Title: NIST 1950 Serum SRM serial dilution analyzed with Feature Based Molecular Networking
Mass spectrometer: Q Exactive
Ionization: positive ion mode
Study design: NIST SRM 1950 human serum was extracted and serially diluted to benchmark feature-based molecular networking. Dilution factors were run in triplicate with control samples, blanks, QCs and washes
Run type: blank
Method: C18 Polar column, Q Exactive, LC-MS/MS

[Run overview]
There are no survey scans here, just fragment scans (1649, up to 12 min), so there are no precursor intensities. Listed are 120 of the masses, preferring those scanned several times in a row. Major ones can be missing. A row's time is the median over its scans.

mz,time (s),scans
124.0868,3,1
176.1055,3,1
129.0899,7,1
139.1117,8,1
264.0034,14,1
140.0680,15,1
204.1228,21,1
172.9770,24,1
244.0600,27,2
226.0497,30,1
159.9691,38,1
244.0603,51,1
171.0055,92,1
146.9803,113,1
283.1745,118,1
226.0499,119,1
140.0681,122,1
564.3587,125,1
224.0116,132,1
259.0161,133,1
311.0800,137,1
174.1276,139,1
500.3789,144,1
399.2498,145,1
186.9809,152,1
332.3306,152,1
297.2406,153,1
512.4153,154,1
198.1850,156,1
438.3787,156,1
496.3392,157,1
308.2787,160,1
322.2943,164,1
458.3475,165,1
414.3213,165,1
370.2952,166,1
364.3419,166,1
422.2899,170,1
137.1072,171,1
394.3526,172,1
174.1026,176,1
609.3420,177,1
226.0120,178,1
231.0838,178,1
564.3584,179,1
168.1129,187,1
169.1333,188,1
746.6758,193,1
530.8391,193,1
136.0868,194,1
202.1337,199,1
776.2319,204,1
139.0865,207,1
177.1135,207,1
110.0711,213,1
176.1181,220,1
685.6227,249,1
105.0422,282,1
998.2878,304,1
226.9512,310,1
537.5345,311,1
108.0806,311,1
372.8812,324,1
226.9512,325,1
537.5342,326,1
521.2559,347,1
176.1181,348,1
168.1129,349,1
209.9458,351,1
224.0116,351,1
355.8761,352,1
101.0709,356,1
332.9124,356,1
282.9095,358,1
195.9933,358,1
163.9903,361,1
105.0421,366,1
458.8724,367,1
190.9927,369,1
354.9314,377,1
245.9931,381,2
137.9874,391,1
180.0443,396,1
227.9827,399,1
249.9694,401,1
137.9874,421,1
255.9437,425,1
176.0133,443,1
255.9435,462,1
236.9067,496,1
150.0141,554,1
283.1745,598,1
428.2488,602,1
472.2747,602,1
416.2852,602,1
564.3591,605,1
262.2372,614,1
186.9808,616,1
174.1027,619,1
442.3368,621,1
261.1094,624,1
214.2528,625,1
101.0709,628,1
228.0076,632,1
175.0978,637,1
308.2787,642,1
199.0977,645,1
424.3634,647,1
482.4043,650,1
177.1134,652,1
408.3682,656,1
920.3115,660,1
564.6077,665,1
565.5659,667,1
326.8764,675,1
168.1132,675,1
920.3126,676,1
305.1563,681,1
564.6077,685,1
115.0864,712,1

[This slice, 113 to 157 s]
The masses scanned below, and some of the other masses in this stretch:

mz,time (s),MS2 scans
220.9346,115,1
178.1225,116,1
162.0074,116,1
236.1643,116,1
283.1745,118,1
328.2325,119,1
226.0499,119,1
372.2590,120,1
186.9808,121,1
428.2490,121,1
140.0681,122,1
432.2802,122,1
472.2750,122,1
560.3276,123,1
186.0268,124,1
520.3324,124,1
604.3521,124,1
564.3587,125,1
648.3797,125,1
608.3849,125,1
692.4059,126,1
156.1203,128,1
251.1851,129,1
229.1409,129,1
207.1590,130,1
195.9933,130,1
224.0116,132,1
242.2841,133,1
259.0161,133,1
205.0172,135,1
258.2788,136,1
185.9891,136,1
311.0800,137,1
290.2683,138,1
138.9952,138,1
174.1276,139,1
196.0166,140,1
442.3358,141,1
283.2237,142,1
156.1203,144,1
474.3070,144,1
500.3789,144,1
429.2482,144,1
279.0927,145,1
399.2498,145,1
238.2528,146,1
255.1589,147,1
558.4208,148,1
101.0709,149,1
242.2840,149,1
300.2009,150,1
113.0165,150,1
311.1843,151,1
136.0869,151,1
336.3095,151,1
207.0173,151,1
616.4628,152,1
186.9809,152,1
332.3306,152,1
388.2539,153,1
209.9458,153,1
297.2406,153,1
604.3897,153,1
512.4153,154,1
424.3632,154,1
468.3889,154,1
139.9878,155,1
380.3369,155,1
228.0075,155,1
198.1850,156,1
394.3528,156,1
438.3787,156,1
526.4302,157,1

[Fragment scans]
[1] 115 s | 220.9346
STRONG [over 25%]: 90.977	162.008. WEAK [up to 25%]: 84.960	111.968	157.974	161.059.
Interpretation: Reads as inorganic or metal-containing ion.

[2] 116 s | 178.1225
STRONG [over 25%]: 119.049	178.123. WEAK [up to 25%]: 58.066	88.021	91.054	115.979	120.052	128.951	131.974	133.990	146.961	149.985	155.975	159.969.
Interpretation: The ion is C11H16NO+.
Assigned peaks: m/z 178.123 precursor; m/z 119.049 C8H7O+ (loss of C3H9N); m/z 91.054 C7H7+ (loss of C4H9NO); m/z 58.066 C3H8N+

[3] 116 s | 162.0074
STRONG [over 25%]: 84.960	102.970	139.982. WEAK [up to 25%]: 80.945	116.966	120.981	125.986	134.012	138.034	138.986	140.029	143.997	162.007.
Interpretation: Reads as inorganic or metal-containing ion.

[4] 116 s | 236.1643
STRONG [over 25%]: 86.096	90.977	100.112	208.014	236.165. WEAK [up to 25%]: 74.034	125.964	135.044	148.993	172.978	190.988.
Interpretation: Best ion formula, uncertain: C14H22NO2+.

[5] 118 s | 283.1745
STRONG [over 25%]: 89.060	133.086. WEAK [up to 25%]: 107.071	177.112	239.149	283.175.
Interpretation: Hexaethylene glycol, C12H26O7, [M+H]+, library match (level 2). SMILES OCCOCCOCCOCCOCCOCCO. (Organooxygen compounds).
Assigned peaks: m/z 283.175 precursor; m/z 239.149 C10H23O6+ (loss of C2H4O); m/z 177.112 C8H17O4+ (*CCOCCOCCOCCO); m/z 133.086 C6H13O3+ (*CCOCCOCCO); m/z 89.060 C4H9O2+ (*CCOCCO)

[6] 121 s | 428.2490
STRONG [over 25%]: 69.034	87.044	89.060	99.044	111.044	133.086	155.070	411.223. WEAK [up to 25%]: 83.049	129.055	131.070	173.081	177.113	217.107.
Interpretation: Likely formula C18H34O10 ([M+NH4]+, ion C18H38NO10+).
Assigned peaks: m/z 411.223 C18H35O10+ (loss of NH3); m/z 217.107 C10H17O5+; m/z 177.113 C8H17O4+; m/z 173.081 C8H13O4+; m/z 155.070 C8H11O3+; m/z 133.086 C6H13O3+; m/z 131.070 C6H11O3+; m/z 129.055 C6H9O3+; m/z 111.044 C6H7O2+; m/z 99.044 C5H7O2+; m/z 89.060 C4H9O2+; m/z 87.044 C4H7O2+; m/z 83.049 C5H7O+; m/z 69.034 C4H5O+

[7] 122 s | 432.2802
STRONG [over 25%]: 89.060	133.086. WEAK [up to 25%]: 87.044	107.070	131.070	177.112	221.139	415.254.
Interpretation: Nonaethylene glycol, OCCOCCOCCOCCOCCOCCOCCOCCOCCO or a close isomer (C18H38O10, [M+NH4]+). Class: Organooxygen compounds.
Assigned peaks: m/z 415.254 C18H39O10+ (loss of NH3); m/z 177.112 C8H17O4+; m/z 133.086 C6H13O3+; m/z 89.060 C4H9O2+; m/z 87.044 C4H7O2+
Chance of each structure for C18H38O10 [M+NH4]+: Nonaethylene glycol, OCCOCCOCCOCCOCCOCCOCCOCCOCCO: 0.44; other: 0.56

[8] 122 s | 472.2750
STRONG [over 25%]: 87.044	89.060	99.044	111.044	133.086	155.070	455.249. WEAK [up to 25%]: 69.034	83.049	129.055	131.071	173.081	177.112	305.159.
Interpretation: Likely formula C20H38O11 ([M+NH4]+, ion C20H42NO11+).
Assigned peaks: m/z 455.249 C20H39O11+ (loss of NH3); m/z 177.112 C8H17O4+; m/z 173.081 C8H13O4+; m/z 155.070 C8H11O3+; m/z 133.086 C6H13O3+; m/z 131.071 C6H11O3+; m/z 129.055 C6H9O3+; m/z 111.044 C6H7O2+; m/z 99.044 C5H7O2+; m/z 89.060 C4H9O2+; m/z 87.044 C4H7O2+; m/z 83.049 C5H7O+; m/z 69.034 C4H5O+
Chance of each structure for C20H38O11 [M+NH4]+: OCCOCCOCCOCCOC1COC2C(OCCOCCOCCO)COC12 (in silico): 0.12; OCCOCCOCCOCCOC=COC=COCCOCCOCCOCCO (in silico): 0.03; other: 0.85

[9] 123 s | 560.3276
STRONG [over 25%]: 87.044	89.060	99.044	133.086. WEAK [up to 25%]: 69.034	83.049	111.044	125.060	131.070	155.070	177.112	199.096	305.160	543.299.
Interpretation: Likely formula C24H46O13 ([M+NH4]+, ion C24H50NO13+).
Assigned peaks: m/z 543.299 C24H47O13+ (loss of NH3); m/z 305.160 C14H25O7+; m/z 199.096 C10H15O4+; m/z 177.112 C8H17O4+; m/z 155.070 C8H11O3+; m/z 133.086 C6H13O3+; m/z 131.070 C6H11O3+; m/z 125.060 C7H9O2+; m/z 111.044 C6H7O2+; m/z 99.044 C5H7O2+; m/z 89.060 C4H9O2+; m/z 87.044 C4H7O2+; m/z 83.049 C5H7O+; m/z 69.034 C4H5O+

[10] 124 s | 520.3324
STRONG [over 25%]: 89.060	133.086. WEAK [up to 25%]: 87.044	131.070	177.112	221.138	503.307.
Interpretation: [M+NH4]+ of undecaethylene glycol (C22H46O12); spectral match. OCCOCCOCCOCCOCCOCCOCCOCCOCCOCCOCCO. (Organic oxygen compounds / Organooxygen compounds).
Assigned peaks: m/z 503.307 C22H47O12+ (loss of NH3); m/z 221.138 C10H21O5+ (*CCOCCOCCOCCOCCO); m/z 177.112 C8H17O4+ (*CCOCCOCCOCCO); m/z 133.086 C6H13O3+ (*CCOCCOCCO); m/z 131.070 C6H11O3+; m/z 89.060 C4H9O2+ (*CCOCCO); m/z 87.044 C4H7O2+

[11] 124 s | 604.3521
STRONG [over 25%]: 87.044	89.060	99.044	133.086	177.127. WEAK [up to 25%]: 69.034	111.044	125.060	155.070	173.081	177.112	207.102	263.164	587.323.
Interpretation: Likely formula C26H50O14 ([M+NH4]+, ion C26H54NO14+).
Assigned peaks: m/z 263.164 C16H23O3+; m/z 207.102 C12H15O3+; m/z 177.127 C12H17O+; m/z 177.112 C8H17O4+; m/z 173.081 C8H13O4+; m/z 155.070 C8H11O3+; m/z 133.086 C6H13O3+; m/z 125.060 C7H9O2+; m/z 111.044 C6H7O2+; m/z 99.044 C5H7O2+; m/z 89.060 C4H9O2+; m/z 87.044 C4H7O2+; m/z 69.034 C4H5O+

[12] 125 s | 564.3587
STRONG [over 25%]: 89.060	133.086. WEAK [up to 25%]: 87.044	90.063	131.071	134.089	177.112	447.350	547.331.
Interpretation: Neutral formula C24H50O13 ([M+NH4]+); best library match dodecaethylene glycol, SMILES OCCOCCOCCOCCOCCOCCOCCOCCOCCOCCOCCOCCO. Belongs to Organooxygen compounds.
Assigned peaks: m/z 547.331 C24H51O13+ (loss of NH3); m/z 177.112 C8H17O4+ (*CCOCCOCCOCCO); m/z 133.086 C6H13O3+ (*CCOCCOCCO); m/z 131.071 C6H11O3+; m/z 89.060 C4H9O2+ (*CCOCCO); m/z 87.044 C4H7O2+

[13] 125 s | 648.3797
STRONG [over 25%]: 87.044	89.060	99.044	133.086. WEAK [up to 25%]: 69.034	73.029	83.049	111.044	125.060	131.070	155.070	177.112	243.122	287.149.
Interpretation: Likely formula C28H54O15 ([M+NH4]+, ion C28H58NO15+).
Assigned peaks: m/z 287.149 C14H23O6+; m/z 243.122 C12H19O5+; m/z 177.112 C8H17O4+; m/z 155.070 C8H11O3+; m/z 133.086 C6H13O3+; m/z 131.070 C6H11O3+; m/z 125.060 C7H9O2+; m/z 111.044 C6H7O2+; m/z 99.044 C5H7O2+; m/z 89.060 C4H9O2+; m/z 87.044 C4H7O2+; m/z 83.049 C5H7O+; m/z 73.029 C3H5O2+; m/z 69.034 C4H5O+
Chance of each structure for C28H54O15 [M+NH4]+: OCCOCCOCCOCCOCCOCCOC1COC2C(OCCOCCOCCOCCOCCO)COC12 (in silico): 0.14; other: 0.86

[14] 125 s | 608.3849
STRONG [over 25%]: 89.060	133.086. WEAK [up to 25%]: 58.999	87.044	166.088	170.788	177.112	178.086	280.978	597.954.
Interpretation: HO-PEG13-OH, OCCOCCOCCOCCOCCOCCOCCOCCOCCOCCOCCOCCOCCO or a close isomer (C26H54O14, [M+NH4]+). Class: Organooxygen compounds.
Assigned peaks: m/z 177.112 C8H17O4+; m/z 133.086 C6H13O3+; m/z 89.060 C4H9O2+; m/z 87.044 C4H7O2+
Chance of each structure for C26H54O14 [M+NH4]+: HO-PEG13-OH, OCCOCCOCCOCCOCCOCCOCCOCCOCCOCCOCCOCCOCCO: 0.48; other: 0.52

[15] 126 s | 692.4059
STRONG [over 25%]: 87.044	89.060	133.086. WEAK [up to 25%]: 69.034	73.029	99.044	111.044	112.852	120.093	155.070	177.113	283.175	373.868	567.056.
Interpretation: Likely formula C30H58O16 ([M+NH4]+, ion C30H62NO16+).
Assigned peaks: m/z 283.175 C12H27O7+; m/z 177.113 C8H17O4+; m/z 155.070 C8H11O3+; m/z 133.086 C6H13O3+; m/z 111.044 C6H7O2+; m/z 99.044 C5H7O2+; m/z 89.060 C4H9O2+; m/z 87.044 C4H7O2+; m/z 73.029 C3H5O2+; m/z 69.034 C4H5O+

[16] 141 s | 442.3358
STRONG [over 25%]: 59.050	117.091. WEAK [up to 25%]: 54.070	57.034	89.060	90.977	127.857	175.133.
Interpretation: PPG (7), CC(O)COC(C)COC(C)COC(C)COC(C)COC(C)COC(C)CO or a close isomer (C21H44O8, [M+NH4]+). Class: Organooxygen compounds.
Assigned peaks: m/z 175.133 C9H19O3+; m/z 117.091 C6H13O2+; m/z 89.060 C4H9O2+; m/z 59.050 C3H7O+; m/z 57.034 C3H5O+
Chance of each structure for C21H44O8 [M+NH4]+: PPG (7), CC(O)COC(C)COC(C)COC(C)COC(C)COC(C)COC(C)CO: 0.33; CC(O)COCC(C)OCC(C)OCC(C)OCC(C)OCC(C)OCC(C)O: 0.06; other: 0.61

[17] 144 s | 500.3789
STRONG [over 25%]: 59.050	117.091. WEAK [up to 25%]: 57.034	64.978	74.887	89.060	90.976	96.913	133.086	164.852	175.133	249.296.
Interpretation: PPG (8), CC(O)COC(C)COC(C)COC(C)COC(C)COC(C)COC(C)COC(C)CO or a close isomer (C24H50O9, [M+NH4]+). Class: Organooxygen compounds.
Assigned peaks: m/z 175.133 C9H19O3+; m/z 133.086 C6H13O3+; m/z 117.091 C6H13O2+; m/z 89.060 C4H9O2+; m/z 59.050 C3H7O+; m/z 57.034 C3H5O+
Chance of each structure for C24H50O9 [M+NH4]+: PPG (8), CC(O)COC(C)COC(C)COC(C)COC(C)COC(C)COC(C)COC(C)CO: 0.35; CC(O)COC(C)COC(C)COC(C)COCC(C)OCC(C)OCC(C)OCC(C)O: 0.06; other: 0.59

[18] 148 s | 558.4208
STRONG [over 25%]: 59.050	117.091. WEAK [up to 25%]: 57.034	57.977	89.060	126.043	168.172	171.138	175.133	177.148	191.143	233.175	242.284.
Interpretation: [M+NH4]+ of C27H56O10; probably PPG (9), CC(O)COC(C)COC(C)COC(C)COC(C)COC(C)COC(C)COC(C)COC(C)CO or a near isomer. Class: Organooxygen compounds.
Assigned peaks: m/z 175.133 C9H19O3+; m/z 171.138 C10H19O2+; m/z 117.091 C6H13O2+; m/z 89.060 C4H9O2+; m/z 59.050 C3H7O+; m/z 57.034 C3H5O+
Chance of each structure for C27H56O10 [M+NH4]+: PPG (9), CC(O)COC(C)COC(C)COC(C)COC(C)COC(C)COC(C)COC(C)COC(C)CO: 0.31; other: 0.69

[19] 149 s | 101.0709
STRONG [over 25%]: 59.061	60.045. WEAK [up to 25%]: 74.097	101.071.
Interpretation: Best ion formula, uncertain: C4H9N2O+.
Assigned peaks: m/z 101.071 precursor; m/z 60.045 C2H6NO+ (loss of C2H3N); m/z 59.061 C2H7N2+ (loss of C2H2O)

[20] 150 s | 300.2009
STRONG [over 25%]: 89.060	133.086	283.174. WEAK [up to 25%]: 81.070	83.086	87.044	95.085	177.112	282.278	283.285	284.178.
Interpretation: [M+NH4]+ of C12H26O7; best candidate, uncertain: Hexaethylene glycol, OCCOCCOCCOCCOCCOCCO. Class: Organooxygen compounds.
Assigned peaks: m/z 283.174 C12H27O7+ (loss of NH3); m/z 133.086 C6H13O3+; m/z 89.060 C4H9O2+
Chance of each structure for C12H26O7 [M+NH4]+: Hexaethylene glycol, OCCOCCOCCOCCOCCOCCO: 0.59; other: 0.41

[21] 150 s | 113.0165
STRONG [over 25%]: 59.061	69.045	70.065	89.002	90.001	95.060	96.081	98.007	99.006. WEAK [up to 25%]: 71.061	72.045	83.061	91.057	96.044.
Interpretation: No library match. Formula: undetermined.

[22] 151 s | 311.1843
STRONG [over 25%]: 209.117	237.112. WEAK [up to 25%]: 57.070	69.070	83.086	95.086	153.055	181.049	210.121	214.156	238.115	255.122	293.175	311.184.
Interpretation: Likely formula C17H26O5 ([M+H]+, ion C17H27O5+).
Assigned peaks: m/z 311.184 precursor; m/z 255.122 C13H19O5+ (loss of C4H8); m/z 237.112 C13H17O4+ (loss of C4H10O); m/z 209.117 C12H17O3+; m/z 153.055 C8H9O3+; m/z 69.070 C5H9+; m/z 57.070 C4H9+

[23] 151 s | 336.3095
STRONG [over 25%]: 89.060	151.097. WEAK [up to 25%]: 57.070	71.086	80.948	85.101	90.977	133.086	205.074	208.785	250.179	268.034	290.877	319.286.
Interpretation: [M+NH4]+ of C18H38O4; probably Triethylene Glycol Monododecyl Ether, CCCCCCCCCCCCOCCOCCOCCO or a near isomer. Class: Organooxygen compounds.
Assigned peaks: m/z 319.286 C18H39O4+ (loss of NH3); m/z 151.097 C6H15O4+; m/z 85.101 C6H13+; m/z 71.086 C5H11+; m/z 57.070 C4H9+

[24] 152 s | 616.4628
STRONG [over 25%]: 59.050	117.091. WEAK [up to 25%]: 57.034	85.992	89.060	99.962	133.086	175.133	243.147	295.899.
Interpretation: PPG (10), CC(O)COC(C)COC(C)COC(C)COC(C)COC(C)COC(C)COC(C)COC(C)COC(C)CO or a close isomer (C30H62O11, [M+NH4]+). Class: Organooxygen compounds.
Assigned peaks: m/z 175.133 C9H19O3+; m/z 133.086 C6H13O3+; m/z 117.091 C6H13O2+; m/z 89.060 C4H9O2+; m/z 59.050 C3H7O+; m/z 57.034 C3H5O+
Chance of each structure for C30H62O11 [M+NH4]+: PPG (10), CC(O)COC(C)COC(C)COC(C)COC(C)COC(C)COC(C)COC(C)COC(C)COC(C)CO: 0.40; CC(O)COC(C)COC(C)COC(C)COC(C)COCC(C)OCC(C)OCC(C)OCC(C)OCC(C)O: 0.06; other: 0.54

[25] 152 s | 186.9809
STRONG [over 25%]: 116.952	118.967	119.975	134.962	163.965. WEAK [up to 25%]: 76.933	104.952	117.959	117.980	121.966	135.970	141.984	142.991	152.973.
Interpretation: Reads as inorganic or metal-containing ion.

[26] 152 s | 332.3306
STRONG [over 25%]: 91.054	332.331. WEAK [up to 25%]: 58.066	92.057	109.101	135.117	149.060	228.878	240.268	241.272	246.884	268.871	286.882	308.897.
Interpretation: [M]+ of C23H42N; probably Benzyl-dimethyl-tetradecylammonium, CCCCCCCCCCCCCC[N+](C)(C)Cc1ccccc1 or a near isomer. Class: Benzene and substituted derivatives.
Assigned peaks: m/z 332.331 precursor; m/z 240.268 C16H34N+ (loss of C7H8); m/z 91.054 C7H7+; m/z 58.066 C3H8N+

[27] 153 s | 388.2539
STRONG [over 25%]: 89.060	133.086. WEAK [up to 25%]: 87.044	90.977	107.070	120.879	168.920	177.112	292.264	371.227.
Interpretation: [M+NH4]+ of C16H34O9; best candidate, uncertain: Octaethylene glycol, OCCOCCOCCOCCOCCOCCOCCOCCO. Class: Organooxygen compounds.
Assigned peaks: m/z 371.227 C16H35O9+ (loss of NH3); m/z 177.112 C8H17O4+; m/z 133.086 C6H13O3+; m/z 89.060 C4H9O2+
Chance of each structure for C16H34O9 [M+NH4]+: Octaethylene glycol, OCCOCCOCCOCCOCCOCCOCCOCCO: 0.63; other: 0.37

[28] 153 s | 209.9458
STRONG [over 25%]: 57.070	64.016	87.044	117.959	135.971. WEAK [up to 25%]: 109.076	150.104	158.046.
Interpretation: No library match. Formula: undetermined.

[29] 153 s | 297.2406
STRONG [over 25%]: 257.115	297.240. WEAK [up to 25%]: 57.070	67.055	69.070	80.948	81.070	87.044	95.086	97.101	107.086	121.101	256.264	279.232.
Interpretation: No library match. Formula: undetermined.

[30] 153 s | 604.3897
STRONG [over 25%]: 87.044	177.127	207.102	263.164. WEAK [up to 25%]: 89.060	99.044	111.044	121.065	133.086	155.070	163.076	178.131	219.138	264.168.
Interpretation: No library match. Formula: undetermined.

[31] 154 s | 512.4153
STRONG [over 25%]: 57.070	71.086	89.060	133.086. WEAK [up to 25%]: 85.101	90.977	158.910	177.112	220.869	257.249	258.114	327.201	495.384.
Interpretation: [M+NH4]+ of C26H54O8; a weak lead is Dodecylheptaglycol, CCCCCCCCCCCCOCCOCCOCCOCCOCCOCCOCCO or something close to it. Class: Organooxygen compounds.
Assigned peaks: m/z 327.201 C14H31O8+; m/z 177.112 C8H17O4+; m/z 133.086 C6H13O3+; m/z 89.060 C4H9O2+; m/z 85.101 C6H13+; m/z 71.086 C5H11+; m/z 57.070 C4H9+

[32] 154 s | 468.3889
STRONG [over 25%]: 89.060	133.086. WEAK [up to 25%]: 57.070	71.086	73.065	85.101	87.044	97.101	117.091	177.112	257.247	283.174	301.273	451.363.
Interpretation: [M+NH4]+ of C24H50O7; a weak lead is Hexaethylene glycol monododecyl ether, CCCCCCCCCCCCOCCOCCOCCOCCOCCOCCO or something close to it. Class: Organooxygen compounds.
Assigned peaks: m/z 451.363 C24H51O7+ (loss of NH3); m/z 283.174 C12H27O7+; m/z 257.247 C16H33O2+; m/z 85.101 C6H13+; m/z 71.086 C5H11+; m/z 57.070 C4H9+
Chance of each structure for C24H50O7 [M+NH4]+: Hexaethylene glycol monododecyl ether, CCCCCCCCCCCCOCCOCCOCCOCCOCCOCCO: 0.34; other: 0.66

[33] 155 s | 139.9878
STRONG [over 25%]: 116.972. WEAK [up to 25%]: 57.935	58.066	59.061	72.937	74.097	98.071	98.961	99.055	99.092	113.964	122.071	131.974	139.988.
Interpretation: Reads as nickel adduct ion (NiC4H6N2+).

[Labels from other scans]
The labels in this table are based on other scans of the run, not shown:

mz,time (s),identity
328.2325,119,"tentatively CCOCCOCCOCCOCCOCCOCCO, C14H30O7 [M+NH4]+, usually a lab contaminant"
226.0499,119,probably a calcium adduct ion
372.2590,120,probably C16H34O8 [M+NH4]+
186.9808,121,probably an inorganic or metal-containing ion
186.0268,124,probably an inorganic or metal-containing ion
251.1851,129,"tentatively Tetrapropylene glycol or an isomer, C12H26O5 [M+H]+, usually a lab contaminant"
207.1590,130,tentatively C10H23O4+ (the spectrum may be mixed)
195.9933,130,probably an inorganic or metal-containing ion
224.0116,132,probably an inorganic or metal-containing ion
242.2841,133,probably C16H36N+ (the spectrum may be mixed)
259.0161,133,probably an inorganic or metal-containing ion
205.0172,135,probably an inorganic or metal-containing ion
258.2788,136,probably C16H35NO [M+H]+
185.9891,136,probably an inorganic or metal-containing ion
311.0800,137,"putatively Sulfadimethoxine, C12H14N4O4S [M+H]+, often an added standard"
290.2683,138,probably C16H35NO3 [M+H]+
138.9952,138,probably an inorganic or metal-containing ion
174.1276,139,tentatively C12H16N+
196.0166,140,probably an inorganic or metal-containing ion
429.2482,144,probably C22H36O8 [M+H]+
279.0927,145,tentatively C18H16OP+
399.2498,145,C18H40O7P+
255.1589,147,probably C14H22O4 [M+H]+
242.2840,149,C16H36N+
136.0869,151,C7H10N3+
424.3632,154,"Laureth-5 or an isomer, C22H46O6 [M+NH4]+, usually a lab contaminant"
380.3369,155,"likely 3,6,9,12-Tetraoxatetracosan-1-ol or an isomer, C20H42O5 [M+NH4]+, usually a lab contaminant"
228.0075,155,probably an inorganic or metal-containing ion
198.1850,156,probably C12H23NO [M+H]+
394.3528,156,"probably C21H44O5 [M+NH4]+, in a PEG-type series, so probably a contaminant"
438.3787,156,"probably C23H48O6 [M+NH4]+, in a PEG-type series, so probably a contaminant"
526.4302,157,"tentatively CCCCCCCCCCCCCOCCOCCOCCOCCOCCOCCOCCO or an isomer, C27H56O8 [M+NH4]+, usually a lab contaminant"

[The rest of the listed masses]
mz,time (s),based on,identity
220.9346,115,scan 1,probably an inorganic or metal-containing ion
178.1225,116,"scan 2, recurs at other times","C11H16NO+ (perhaps background, or a peak's tail)"
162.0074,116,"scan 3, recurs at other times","probably an inorganic or metal-containing ion (perhaps background, or a peak's tail)"
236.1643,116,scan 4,tentatively C14H22NO2+
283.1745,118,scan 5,"putatively Hexaethylene glycol, C12H26O7 [M+H]+, usually a lab contaminant"
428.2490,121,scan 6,probably C18H34O10 [M+NH4]+
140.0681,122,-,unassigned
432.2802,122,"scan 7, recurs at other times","Nonaethylene glycol or an isomer, C18H38O10 [M+NH4]+, usually a lab contaminant (perhaps background, or a peak's tail)"
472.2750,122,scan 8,probably C20H38O11 [M+NH4]+
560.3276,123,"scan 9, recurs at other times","probably C24H46O13 [M+NH4]+ (perhaps background, or a peak's tail)"
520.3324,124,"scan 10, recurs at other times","putatively undecaethylene glycol, C22H46O12 [M+NH4]+, usually a lab contaminant (perhaps background, or a peak's tail)"
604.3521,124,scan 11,probably C26H50O14 [M+NH4]+
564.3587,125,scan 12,"putatively dodecaethylene glycol, C24H50O13 [M+NH4]+, usually a lab contaminant"
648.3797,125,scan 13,probably C28H54O15 [M+NH4]+
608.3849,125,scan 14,"HO-PEG13-OH or an isomer, C26H54O14 [M+NH4]+, usually a lab contaminant"
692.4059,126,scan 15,probably C30H58O16 [M+NH4]+
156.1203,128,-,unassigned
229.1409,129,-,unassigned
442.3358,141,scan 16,"PPG (7) or an isomer, C21H44O8 [M+NH4]+, usually a lab contaminant"
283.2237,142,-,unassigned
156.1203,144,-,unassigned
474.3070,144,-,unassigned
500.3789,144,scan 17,"PPG (8) or an isomer, C24H50O9 [M+NH4]+, usually a lab contaminant"
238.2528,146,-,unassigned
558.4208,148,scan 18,"likely PPG (9) or an isomer, C27H56O10 [M+NH4]+, usually a lab contaminant"
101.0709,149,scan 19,tentatively C4H9N2O+
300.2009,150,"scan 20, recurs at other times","tentatively Hexaethylene glycol, C12H26O7 [M+NH4]+, usually a lab contaminant (perhaps background, or a peak's tail)"
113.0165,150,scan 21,unassigned
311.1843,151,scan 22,probably C17H26O5 [M+H]+
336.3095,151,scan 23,"likely Triethylene Glycol Monododecyl Ether or an isomer, C18H38O4 [M+NH4]+, usually a lab contaminant"
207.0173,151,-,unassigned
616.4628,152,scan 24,"PPG (10) or an isomer, C30H62O11 [M+NH4]+, usually a lab contaminant"
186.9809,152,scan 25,probably an inorganic or metal-containing ion
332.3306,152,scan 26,"likely Benzyl-dimethyl-tetradecylammonium or an isomer, C23H42N [M]+, usually a lab contaminant"
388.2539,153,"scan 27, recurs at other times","tentatively Octaethylene glycol, C16H34O9 [M+NH4]+, usually a lab contaminant (perhaps background, or a peak's tail)"
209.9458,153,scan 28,unassigned
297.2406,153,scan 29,unassigned
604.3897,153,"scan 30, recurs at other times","unassigned (perhaps background, or a peak's tail)"
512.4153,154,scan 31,"tentatively Dodecylheptaglycol or an isomer, C26H54O8 [M+NH4]+, usually a lab contaminant"
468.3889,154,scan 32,"tentatively Hexaethylene glycol monododecyl ether or an isomer, C24H50O7 [M+NH4]+, usually a lab contaminant"
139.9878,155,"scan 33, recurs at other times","probably a nickel adduct ion (perhaps background, or a peak's tail)"